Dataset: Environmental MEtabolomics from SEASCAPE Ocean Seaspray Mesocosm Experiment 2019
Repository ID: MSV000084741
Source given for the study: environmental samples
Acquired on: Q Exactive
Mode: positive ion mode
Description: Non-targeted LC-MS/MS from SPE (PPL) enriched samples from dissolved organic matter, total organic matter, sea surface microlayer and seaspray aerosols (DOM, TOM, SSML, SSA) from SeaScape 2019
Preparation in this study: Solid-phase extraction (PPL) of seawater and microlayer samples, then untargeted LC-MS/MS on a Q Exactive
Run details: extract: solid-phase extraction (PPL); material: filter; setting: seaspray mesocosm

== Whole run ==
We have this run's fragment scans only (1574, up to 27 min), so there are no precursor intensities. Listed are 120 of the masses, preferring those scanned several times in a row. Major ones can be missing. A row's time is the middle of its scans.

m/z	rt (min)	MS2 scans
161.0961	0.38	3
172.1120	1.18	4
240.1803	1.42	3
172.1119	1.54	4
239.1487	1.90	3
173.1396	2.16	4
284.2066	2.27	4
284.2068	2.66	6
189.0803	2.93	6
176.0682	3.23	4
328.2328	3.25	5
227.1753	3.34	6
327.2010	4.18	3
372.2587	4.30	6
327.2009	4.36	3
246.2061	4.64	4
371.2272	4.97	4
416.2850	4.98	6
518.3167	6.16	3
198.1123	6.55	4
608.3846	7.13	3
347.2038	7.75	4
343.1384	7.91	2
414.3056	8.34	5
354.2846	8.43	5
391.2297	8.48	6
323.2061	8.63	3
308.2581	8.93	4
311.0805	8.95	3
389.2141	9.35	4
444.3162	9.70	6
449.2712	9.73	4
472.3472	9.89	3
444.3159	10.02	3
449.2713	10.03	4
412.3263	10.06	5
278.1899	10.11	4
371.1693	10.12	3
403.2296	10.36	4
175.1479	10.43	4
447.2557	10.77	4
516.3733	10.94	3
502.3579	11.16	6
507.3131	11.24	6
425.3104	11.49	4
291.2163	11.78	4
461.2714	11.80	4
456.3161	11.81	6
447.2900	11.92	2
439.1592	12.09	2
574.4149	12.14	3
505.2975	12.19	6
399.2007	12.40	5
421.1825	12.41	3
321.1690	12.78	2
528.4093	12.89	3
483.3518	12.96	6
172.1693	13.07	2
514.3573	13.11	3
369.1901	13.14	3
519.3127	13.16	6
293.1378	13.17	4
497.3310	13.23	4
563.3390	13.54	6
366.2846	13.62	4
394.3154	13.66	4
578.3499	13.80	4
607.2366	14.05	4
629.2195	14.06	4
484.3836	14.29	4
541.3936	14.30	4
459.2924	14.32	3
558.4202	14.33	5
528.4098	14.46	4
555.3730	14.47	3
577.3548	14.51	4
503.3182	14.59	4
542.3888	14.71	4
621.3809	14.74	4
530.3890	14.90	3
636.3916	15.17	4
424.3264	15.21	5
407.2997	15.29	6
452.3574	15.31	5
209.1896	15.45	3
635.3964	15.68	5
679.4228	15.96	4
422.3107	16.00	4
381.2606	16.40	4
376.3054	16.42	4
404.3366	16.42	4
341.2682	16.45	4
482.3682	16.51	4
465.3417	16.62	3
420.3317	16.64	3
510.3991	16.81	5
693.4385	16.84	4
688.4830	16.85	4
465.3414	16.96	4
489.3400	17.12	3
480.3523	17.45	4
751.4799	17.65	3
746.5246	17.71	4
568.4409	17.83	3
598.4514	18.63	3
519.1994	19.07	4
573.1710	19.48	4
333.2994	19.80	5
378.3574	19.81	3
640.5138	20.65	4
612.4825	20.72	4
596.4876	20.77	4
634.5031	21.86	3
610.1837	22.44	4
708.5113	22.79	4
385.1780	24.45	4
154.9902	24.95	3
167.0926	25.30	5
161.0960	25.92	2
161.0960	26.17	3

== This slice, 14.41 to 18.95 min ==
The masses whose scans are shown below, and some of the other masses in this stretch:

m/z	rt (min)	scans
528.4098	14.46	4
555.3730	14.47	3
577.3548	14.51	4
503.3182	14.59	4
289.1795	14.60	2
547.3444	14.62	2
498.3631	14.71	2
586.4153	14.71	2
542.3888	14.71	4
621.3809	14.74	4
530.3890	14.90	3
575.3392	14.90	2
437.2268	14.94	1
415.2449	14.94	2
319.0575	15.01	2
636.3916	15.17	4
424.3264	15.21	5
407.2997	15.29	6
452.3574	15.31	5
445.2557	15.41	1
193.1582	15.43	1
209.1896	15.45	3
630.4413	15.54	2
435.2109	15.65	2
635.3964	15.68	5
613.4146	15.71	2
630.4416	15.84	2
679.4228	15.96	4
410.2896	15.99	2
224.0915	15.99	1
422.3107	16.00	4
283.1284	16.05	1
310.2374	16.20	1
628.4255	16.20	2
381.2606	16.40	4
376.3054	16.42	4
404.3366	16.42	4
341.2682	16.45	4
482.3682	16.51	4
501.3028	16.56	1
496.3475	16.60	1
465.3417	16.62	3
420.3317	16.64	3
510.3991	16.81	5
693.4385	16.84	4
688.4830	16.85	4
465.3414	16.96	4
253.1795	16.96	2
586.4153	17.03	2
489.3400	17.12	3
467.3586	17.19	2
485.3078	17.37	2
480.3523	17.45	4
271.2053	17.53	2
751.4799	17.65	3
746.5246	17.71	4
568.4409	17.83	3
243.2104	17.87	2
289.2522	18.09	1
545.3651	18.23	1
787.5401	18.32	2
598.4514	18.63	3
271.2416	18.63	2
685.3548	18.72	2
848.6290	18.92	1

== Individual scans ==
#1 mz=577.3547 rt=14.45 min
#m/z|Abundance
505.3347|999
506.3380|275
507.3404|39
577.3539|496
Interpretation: Likely formula C27H54O11 ([M+Na]+, ion C27H54NaO11+). This scan alone may not settle the call. (p = 0.78).
Ranked candidates for C27H54O11 [M+Na]+: CC(O)COC(C)COC(C)COC(C)COC(C)COC(C)COC(C)COC(C)COCCC(=O)O: 23%; CCCCCCCCOCCOCCOCCOCCOCCOCCOCCOCCOCCC(=O)O: 22%; other: 55%

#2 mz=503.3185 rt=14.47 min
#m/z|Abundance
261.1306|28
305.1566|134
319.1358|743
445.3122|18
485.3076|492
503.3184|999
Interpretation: Likely formula C24H48O9 ([M+Na]+, ion C24H48NaO9+). (p = 0.81).
Peaks: 305.1566: C12H26NaO7+; 319.1358: C12H24NaO8+; 485.3076: C24H46NaO8+; 503.3184: C24H48NaO9+ (precursor)

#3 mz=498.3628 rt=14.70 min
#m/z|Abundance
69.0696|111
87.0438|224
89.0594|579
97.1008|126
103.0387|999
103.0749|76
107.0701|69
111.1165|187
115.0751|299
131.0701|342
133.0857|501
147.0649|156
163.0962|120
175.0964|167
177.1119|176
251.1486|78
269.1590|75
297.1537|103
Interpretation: Likely formula C24H48O9 ([M+NH4]+, ion C24H52NO9+). (p = 0.98).
Ranked candidates for C24H48O9 [M+NH4]+: O=C(COCCOCCOCCOCCOCCO)OCCCCCCCCCCCCO (in silico): 11%; other: 89%
Peaks: 69.0696: C5H9+; 87.0438: C4H7O2+; 89.0594: C4H9O2+; 97.1008: C7H13+; 103.0387: C4H7O3+; 103.0749: C5H11O2+; 107.0701: C4H11O3+; 111.1165: C8H15+; 115.0751: C6H11O2+; 131.0701: C6H11O3+; 133.0857: C6H13O3+; 147.0649: C6H11O4+; 163.0962: C7H15O4+; 175.0964: C8H15O4+; 177.1119: C8H17O4+; 251.1486: C11H23O6+; 269.1590: C11H25O7+; 297.1537: C12H25O8+

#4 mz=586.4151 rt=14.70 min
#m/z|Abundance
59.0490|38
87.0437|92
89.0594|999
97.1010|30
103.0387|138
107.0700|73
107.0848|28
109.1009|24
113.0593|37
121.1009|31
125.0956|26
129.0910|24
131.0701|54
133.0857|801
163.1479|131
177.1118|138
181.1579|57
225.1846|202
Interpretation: Likely formula C28H56O11 ([M+NH4]+, ion C28H60NO11+). (p = 0.96).
Peaks: 87.0437: C4H7O2+; 89.0594: C4H9O2+; 103.0387: C4H7O3+; 107.0700: C4H11O3+; 131.0701: C6H11O3+; 133.0857: C6H13O3+; 163.1479: C12H19+; 177.1118: C8H17O4+; 181.1579: C12H21O+; 225.1846: C14H25O2+

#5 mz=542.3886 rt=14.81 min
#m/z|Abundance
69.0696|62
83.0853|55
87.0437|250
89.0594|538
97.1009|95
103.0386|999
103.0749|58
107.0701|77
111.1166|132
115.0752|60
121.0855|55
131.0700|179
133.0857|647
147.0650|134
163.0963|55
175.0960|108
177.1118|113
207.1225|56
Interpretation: Likely formula C26H52O10 ([M+NH4]+, ion C26H56NO10+). (p = 0.97).
Peaks: 69.0696: C5H9+; 83.0853: C6H11+; 87.0437: C4H7O2+; 89.0594: C4H9O2+; 97.1009: C7H13+; 103.0386: C4H7O3+; 103.0749: C5H11O2+; 107.0701: C4H11O3+; 111.1166: C8H15+; 115.0752: C6H11O2+; 121.0855: C5H13O3+; 131.0700: C6H11O3+; 133.0857: C6H13O3+; 147.0650: C6H11O4+; 163.0963: C7H15O4+; 175.0960: C8H15O4+; 177.1118: C8H17O4+; 207.1225: C9H19O5+

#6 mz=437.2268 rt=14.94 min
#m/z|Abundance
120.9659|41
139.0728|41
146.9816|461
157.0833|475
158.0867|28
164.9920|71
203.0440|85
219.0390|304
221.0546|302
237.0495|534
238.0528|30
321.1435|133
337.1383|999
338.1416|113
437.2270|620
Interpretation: Likely formula C18H39O8P ([M+Na]+, ion C18H39NaO8P+). (p = 0.97). Class: Organic phosphoric acids and derivatives.
Ranked candidates for C18H39O8P [M+Na]+: bis(2-butoxyethyl) 2-(4-hydroxybutoxy)ethyl phosphate, CCCCOCCOP(=O)(OCCOCCCC)OCCOCCCCO: 36%; bis(2-butoxyethyl) 2-(3-hydroxybutoxy)ethyl phosphate, CCCCOCCOP(=O)(OCCOCCCC)OCCOCCC(C)O: 25%; bis(2-butoxyethyl) 2-(2-hydroxybutoxy)ethyl phosphate, CCCCOCCOP(=O)(OCCOCCCC)OCCOCC(O)CC (in silico): 4%; other: 35%
Peaks: 139.0728: C6H12NaO2+; 146.9816: C2H5NaO4P+; 157.0833: C6H14NaO3+; 164.9920: C2H7NaO5P+; 203.0440: C6H13NaO4P+; 219.0390: C6H13NaO5P+; 221.0546: C6H15NaO5P+; 237.0495: C6H15NaO6P+; 321.1435: C12H27NaO6P+; 337.1383: C12H27NaO7P+; 437.2270: C18H39NaO8P+ (precursor)

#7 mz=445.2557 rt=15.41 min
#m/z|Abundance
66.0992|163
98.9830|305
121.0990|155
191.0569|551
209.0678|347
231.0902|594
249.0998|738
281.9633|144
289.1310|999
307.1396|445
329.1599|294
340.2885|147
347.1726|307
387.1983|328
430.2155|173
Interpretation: Ion formula C21H42KO7+; adduct and structure open. This ion alone may not settle the call.

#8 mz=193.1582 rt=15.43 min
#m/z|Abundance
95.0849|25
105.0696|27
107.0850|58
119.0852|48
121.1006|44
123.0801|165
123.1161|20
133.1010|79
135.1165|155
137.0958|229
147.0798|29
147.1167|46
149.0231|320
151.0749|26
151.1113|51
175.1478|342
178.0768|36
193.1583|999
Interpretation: Likely formula C13H20O ([M+H]+, ion C13H21O+). (p = 0.79).
Ranked candidates for C13H20O [M+H]+: beta-ionone, CC(=O)C=CC1=C(C)CCCC1(C)C: 25%; other: 75%
Peaks: 95.0849: C7H11+; 105.0696: C8H9+; 107.0850: C8H11+; 119.0852: C9H11+; 121.1006: C9H13+; 123.0801: C8H11O+; 123.1161: C9H15+; 133.1010: C10H13+; 135.1165: C10H15+; 137.0958: C9H13O+; 147.1167: C11H15+; 151.1113: C10H15O+; 175.1478: C13H19+; 193.1583: C13H21O+ (precursor)

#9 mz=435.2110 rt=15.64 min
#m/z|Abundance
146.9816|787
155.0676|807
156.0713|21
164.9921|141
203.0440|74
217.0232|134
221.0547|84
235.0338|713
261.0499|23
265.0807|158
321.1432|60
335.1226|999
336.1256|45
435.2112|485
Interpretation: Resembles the [M+Na]+ spectrum of a known compound (CCCCOCCOP(=O)(OCCOCCCC)OCCOCCC(C)O, m/z 437.2275); the precursor differs by -H2. (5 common, 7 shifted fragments) So [M+Na]+ of C18H37O8P. Most simply two fewer hydrogens (one more ring or double bond), position undetermined.
Peaks: 146.9816: C2H5NaO4P+; 155.0676: C6H12NaO3+; 164.9921: C2H7NaO5P+; 203.0440: C6H13NaO4P+; 217.0232: C6H11NaO5P+; 221.0547: C6H15NaO5P+; 235.0338: C6H13NaO6P+; 261.0499: C8H15NaO6P+; 321.1432: C12H27NaO6P+; 335.1226: C12H25NaO7P+; 435.2112: C18H37NaO8P+ (precursor)

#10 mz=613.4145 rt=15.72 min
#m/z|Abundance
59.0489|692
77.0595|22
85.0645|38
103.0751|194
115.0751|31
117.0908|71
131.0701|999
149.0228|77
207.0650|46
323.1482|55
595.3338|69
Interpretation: Ion formula probably C30H61O12+. This ion alone may not settle the call. (p = 0.77).
Peaks: 59.0489: C3H7O+; 103.0751: C5H11O2+; 117.0908: C6H13O2+; 131.0701: C6H11O3+; 149.0228: C8H5O3+; 207.0650: C11H11O4+; 323.1482: C17H23O6+

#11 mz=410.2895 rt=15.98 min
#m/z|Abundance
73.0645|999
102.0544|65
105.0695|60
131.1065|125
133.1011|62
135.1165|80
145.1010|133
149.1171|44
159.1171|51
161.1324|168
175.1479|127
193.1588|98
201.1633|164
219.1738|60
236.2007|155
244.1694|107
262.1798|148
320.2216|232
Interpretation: Likely formula C23H39NO5 ([M+H]+, ion C23H40NO5+). (p = 0.82).
Peaks: 73.0645: C4H9O+; 102.0544: C4H8NO2+; 105.0695: C8H9+; 131.1065: C7H15O2+; 133.1011: C10H13+; 135.1165: C10H15+; 145.1010: C11H13+; 149.1171: C7H17O3+; 159.1171: C12H15+; 161.1324: C12H17+; 175.1479: C13H19+; 193.1588: C13H21O+; 201.1633: C15H21+; 219.1738: C15H23O+; 236.2007: C15H26NO+; 262.1798: C16H24NO2+; 320.2216: C19H30NO3+

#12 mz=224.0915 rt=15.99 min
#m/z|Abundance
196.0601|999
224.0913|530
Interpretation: Ion formula C11H14NO4+; adduct and structure open. (p = 1.00).
Peaks: 196.0601: C9H10NO4+; 224.0913: C11H14NO4+ (precursor)

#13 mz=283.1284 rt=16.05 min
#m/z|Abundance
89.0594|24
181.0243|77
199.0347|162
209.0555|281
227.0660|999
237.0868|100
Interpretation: Likely formula C13H18N2O5 ([M+H]+, ion C13H19N2O5+). (p = 0.99).
Ranked candidates for C13H18N2O5 [M+H]+: diethyl 2-amino-6-ethoxypyridine-3,5-dicarboxylate, CCOC(=O)c1cc(C(=O)OCC)c(OCC)nc1N: 37%; other: 63%
Peaks: 181.0243: C7H5N2O4+; 199.0347: C7H7N2O5+; 209.0555: C9H9N2O4+; 227.0660: C9H11N2O5+; 237.0868: C11H13N2O4+

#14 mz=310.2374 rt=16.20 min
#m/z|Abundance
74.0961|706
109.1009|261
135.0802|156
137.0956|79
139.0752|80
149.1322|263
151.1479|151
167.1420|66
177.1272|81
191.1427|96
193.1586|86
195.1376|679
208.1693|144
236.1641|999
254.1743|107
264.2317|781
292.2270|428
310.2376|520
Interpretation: Likely formula C18H31NO3 ([M+H]+, ion C18H32NO3+). (p = 0.92).
Peaks: 74.0961: C4H12N+; 109.1009: C8H13+; 135.0802: C9H11O+; 137.0956: C9H13O+; 139.0752: C8H11O2+; 149.1322: C11H17+; 151.1479: C11H19+; 167.1420: C11H19O+; 177.1272: C12H17O+; 191.1427: C13H19O+; 193.1586: C13H21O+; 195.1376: C12H19O2+; 208.1693: C13H22NO+; 236.1641: C14H22NO2+; 254.1743: C14H24NO3+; 264.2317: C17H30NO+; 292.2270: C18H30NO2+; 310.2376: C18H32NO3+ (precursor)

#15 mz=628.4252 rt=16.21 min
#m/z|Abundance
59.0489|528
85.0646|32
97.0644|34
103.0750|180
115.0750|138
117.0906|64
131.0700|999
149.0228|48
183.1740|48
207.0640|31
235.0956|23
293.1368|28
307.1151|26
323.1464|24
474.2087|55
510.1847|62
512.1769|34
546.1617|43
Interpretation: Likely formula C30H58O12 ([M+NH4]+, ion C30H62NO12+). (p = 0.95).
Peaks: 59.0489: C3H7O+; 103.0750: C5H11O2+; 115.0750: C6H11O2+; 117.0906: C6H13O2+; 131.0700: C6H11O3+; 149.0228: C8H5O3+; 183.1740: C12H23O+

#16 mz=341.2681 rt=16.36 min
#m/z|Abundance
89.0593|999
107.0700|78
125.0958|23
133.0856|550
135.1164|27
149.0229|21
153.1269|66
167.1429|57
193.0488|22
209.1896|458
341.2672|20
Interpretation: Ion formula C20H37O4+; adduct and structure open. (p = 0.93).
Peaks: 107.0700: C4H11O3+; 153.1269: C10H17O+; 167.1429: C11H19O+; 209.1896: C14H25O+; 341.2672: C20H37O4+ (precursor)

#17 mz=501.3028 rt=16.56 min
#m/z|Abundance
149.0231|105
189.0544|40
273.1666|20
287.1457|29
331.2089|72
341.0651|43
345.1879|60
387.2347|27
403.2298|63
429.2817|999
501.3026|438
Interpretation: Likely formula C24H46O9 ([M+Na]+, ion C24H46NaO9+). This ion alone may not settle the call. (p = 0.91).
Peaks: 149.0231: C8H5O3+; 331.2089: C15H32NaO6+; 345.1879: C15H30NaO7+; 403.2298: C18H36NaO8+; 429.2817: C21H42NaO7+; 501.3026: C24H46NaO9+ (precursor)

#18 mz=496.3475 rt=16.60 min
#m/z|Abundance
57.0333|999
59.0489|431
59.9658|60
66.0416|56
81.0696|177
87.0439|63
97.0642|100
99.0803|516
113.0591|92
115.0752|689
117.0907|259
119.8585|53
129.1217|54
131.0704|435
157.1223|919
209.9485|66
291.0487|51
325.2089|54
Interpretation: Appears at about the same time as scan 17, and together they fit one molecule, C24H46O9, as [M+Na]+ there and [M+NH4]+ here. That would make the ion C24H50NO9+.
Peaks: 57.0333: C3H5O+; 59.0489: C3H7O+; 81.0696: C6H9+; 87.0439: C4H7O2+; 97.0642: C6H9O+; 99.0803: C6H11O+; 113.0591: C6H9O2+; 115.0752: C6H11O2+; 117.0907: C6H13O2+; 131.0704: C6H11O3+; 157.1223: C9H17O2+

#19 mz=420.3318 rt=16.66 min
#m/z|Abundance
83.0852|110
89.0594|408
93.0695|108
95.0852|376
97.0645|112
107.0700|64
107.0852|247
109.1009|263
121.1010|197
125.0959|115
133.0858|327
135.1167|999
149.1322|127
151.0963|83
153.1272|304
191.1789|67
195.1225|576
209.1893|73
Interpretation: Likely formula C22H42O6 ([M+NH4]+, ion C22H46NO6+). (p = 0.91).
Peaks: 83.0852: C6H11+; 93.0695: C7H9+; 95.0852: C7H11+; 97.0645: C6H9O+; 107.0700: C4H11O3+; 107.0852: C8H11+; 109.1009: C8H13+; 121.1010: C9H13+; 125.0959: C8H13O+; 135.1167: C10H15+; 149.1322: C11H17+; 151.0963: C6H15O4+; 153.1272: C10H17O+; 191.1789: C14H23+; 195.1225: C8H19O5+; 209.1893: C14H25O+

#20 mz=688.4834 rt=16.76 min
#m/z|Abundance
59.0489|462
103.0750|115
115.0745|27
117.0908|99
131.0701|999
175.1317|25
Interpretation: Likely formula C33H66O13 ([M+NH4]+, ion C33H70NO13+). (p = 0.96). Class: Organooxygen compounds.
Ranked candidates for C33H66O13 [M+NH4]+: CC(O)COC(C)COC(C)COC(C)COC(C)COC(C)COC(C)COC(C)COC(C)COC(C)COC(C)C(=O)O (in silico): 10%; CC(O)COC(C)COC(C)COC(C)COC(C)COC(C)COC(C)COC(C)COC(C)COC(C)COCCC(=O)O: 8%; other: 82%
Peaks: 59.0489: C3H7O+; 103.0750: C5H11O2+; 117.0908: C6H13O2+; 131.0701: C6H11O3+

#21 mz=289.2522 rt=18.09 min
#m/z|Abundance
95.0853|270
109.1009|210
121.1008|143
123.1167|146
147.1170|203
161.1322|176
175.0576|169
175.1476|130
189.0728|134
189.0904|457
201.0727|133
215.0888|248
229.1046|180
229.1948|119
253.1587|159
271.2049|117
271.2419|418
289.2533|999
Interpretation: Ion formula C20H33O+; adduct and structure open. (p = 1.00).
Peaks: 95.0853: C7H11+; 109.1009: C8H13+; 121.1008: C9H13+; 123.1167: C9H15+; 147.1170: C11H15+; 161.1322: C12H17+; 175.1476: C13H19+; 229.1948: C17H25+; 271.2419: C20H31+; 289.2533: C20H33O+ (precursor)

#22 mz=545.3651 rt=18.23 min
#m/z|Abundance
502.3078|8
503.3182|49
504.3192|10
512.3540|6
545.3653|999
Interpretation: Ion formula probably C27H54NaO9+. (p = 0.80).
Peaks: 503.3182: C24H48NaO9+; 545.3653: C27H54NaO9+ (precursor)

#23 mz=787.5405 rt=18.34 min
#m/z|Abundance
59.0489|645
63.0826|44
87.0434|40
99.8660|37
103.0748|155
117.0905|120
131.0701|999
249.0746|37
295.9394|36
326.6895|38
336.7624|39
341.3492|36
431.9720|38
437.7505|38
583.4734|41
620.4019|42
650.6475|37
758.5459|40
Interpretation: Ion formula probably C39H79O15+. This ion alone may not settle the call. (p = 0.69).
Peaks: 59.0489: C3H7O+; 87.0434: C4H7O2+; 103.0748: C5H11O2+; 117.0905: C6H13O2+; 131.0701: C6H11O3+

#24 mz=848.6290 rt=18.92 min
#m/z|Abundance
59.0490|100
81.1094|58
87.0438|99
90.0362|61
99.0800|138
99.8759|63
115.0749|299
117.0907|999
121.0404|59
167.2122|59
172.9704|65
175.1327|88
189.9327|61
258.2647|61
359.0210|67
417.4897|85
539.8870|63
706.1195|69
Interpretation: [M+NH4]+ of C42H86O15, probably CC(O)COC(C)COC(C)COC(C)COC(C)COC(C)COC(C)COC(C)COC(C)COC(C)COC(C)COC(C)COC(C)COC(C)CO. (p = 0.71). Class: Organooxygen compounds.
Ranked candidates for C42H86O15 [M+NH4]+: CC(O)COC(C)COC(C)COC(C)COC(C)COC(C)COC(C)COC(C)COC(C)COC(C)COC(C)COC(C)COC(C)COC(C)CO: 71%; other: 29%
Peaks: 59.0490: C3H7O+; 87.0438: C4H7O2+; 99.0800: C6H11O+; 115.0749: C6H11O2+; 117.0907: C6H13O2+; 175.1327: C9H19O3+

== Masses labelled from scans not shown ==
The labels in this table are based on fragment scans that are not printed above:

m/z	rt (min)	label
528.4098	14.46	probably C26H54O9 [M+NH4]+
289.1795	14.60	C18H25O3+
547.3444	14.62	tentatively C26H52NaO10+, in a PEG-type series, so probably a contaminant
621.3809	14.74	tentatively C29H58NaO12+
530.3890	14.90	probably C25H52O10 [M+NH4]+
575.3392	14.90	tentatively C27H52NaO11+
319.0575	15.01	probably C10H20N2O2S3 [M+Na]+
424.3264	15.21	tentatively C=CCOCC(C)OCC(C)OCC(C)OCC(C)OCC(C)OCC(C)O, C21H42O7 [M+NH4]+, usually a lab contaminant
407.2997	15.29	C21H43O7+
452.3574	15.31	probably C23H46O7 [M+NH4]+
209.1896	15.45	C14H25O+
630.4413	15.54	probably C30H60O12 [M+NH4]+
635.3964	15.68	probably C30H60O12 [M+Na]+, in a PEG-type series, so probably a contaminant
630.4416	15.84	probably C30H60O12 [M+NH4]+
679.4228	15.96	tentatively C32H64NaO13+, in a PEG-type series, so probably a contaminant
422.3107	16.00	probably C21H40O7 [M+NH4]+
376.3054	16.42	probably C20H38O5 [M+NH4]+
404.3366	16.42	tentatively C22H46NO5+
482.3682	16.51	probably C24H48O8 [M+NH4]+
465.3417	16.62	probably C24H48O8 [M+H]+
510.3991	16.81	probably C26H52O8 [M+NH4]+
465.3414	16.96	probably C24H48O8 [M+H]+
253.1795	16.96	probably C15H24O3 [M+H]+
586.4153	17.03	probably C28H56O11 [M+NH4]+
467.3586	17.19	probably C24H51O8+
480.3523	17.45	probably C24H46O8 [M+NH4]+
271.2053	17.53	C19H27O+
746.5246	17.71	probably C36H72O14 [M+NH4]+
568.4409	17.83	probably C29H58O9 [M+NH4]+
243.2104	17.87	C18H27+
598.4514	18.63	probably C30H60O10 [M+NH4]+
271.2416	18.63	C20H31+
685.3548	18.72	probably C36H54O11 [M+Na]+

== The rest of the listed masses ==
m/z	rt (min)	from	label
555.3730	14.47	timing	probably [M+H]+ of the molecule that gives 577.3548 (C27H54O11)
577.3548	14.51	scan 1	probably C27H54O11 [M+Na]+
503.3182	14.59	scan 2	probably C24H48O9 [M+Na]+, in a PEG-type series, so probably a contaminant
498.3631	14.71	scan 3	probably C24H48O9 [M+NH4]+
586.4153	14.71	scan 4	probably C28H56O11 [M+NH4]+
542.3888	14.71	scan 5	probably C26H52O10 [M+NH4]+
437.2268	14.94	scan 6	probably C18H39O8P [M+Na]+
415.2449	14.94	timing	probably [M+H]+ of the molecule that gives 437.2268 (C18H39O8P)
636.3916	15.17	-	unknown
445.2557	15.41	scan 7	probably C21H42KO7+
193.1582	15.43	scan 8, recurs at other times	probably C13H20O [M+H]+ (perhaps background, or a peak's tail)
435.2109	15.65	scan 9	probably C18H37O8P [M+Na]+
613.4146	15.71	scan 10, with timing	probably [M+H]+ of the molecule that gives 635.3964 (C30H60O12), in a PEG-type series, so probably a contaminant
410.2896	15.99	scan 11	probably C23H39NO5 [M+H]+
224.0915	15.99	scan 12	C11H14NO4+
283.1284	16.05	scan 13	probably C13H18N2O5 [M+H]+
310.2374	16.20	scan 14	probably C18H31NO3 [M+H]+
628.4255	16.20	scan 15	probably C30H58O12 [M+NH4]+
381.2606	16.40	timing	probably [M+Na]+ of the molecule that gives 376.3054 (C20H38O5)
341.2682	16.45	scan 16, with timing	probably [M+H-H2O]+ of the molecule that gives 376.3054 (C20H38O5)
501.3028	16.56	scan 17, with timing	probably [M+Na]+ of the molecule that gives 496.3475 (C24H46O9)
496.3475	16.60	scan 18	probably C24H46O9 [M+NH4]+
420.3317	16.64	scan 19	probably C22H42O6 [M+NH4]+
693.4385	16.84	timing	probably [M+Na]+ of the molecule that gives 688.4830 (C33H66O13)
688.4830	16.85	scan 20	probably C33H66O13 [M+NH4]+
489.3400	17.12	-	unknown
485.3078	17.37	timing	probably [M+Na]+ of the molecule that gives 480.3523 (C24H46O8)
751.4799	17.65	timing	probably [M+Na]+ of the molecule that gives 746.5246 (C36H72O14)
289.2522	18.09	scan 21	C20H33O+
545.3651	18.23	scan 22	tentatively C27H54NaO9+
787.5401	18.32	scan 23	tentatively C39H79O15+
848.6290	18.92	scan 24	likely CC(O)COC(C)COC(C)COC(C)COC(C)COC(C)COC(C)COC(C)COC(C)COC(C)COC(C)COC(C)COC(C)COC(C)CO, C42H86O15 [M+NH4]+, usually a lab contaminant

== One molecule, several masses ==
- At 14.51 min, 2 masses probably come from one molecule, C27H54O11: 577.3548 [M+Na]+ and 555.3730 [M+H]+.
- At 14.94 min, 2 masses probably come from one molecule, C18H39O8P: 437.2268 [M+Na]+ and 415.2449 [M+H]+.
- At 15.68 min, 2 masses probably come from one molecule, C30H60O12, in a PEG-type series, so probably a contaminant: 635.3964 [M+Na]+ and 613.4146 [M+H]+.
- At 16.42 min, 3 masses probably come from one molecule, C20H38O5: 376.3054 [M+NH4]+, 381.2606 [M+Na]+ and 341.2682 [M+H-H2O]+.
- At 16.60 min, 2 masses probably come from one molecule, C24H46O9: 496.3475 [M+NH4]+ and 501.3028 [M+Na]+.
- At 16.85 min, 2 masses probably come from one molecule, C33H66O13: 688.4830 [M+NH4]+ and 693.4385 [M+Na]+.
- At 17.45 min, 2 masses probably come from one molecule, C24H46O8: 480.3523 [M+NH4]+ and 485.3078 [M+Na]+.
- At 17.71 min, 2 masses probably come from one molecule, C36H72O14: 746.5246 [M+NH4]+ and 751.4799 [M+Na]+.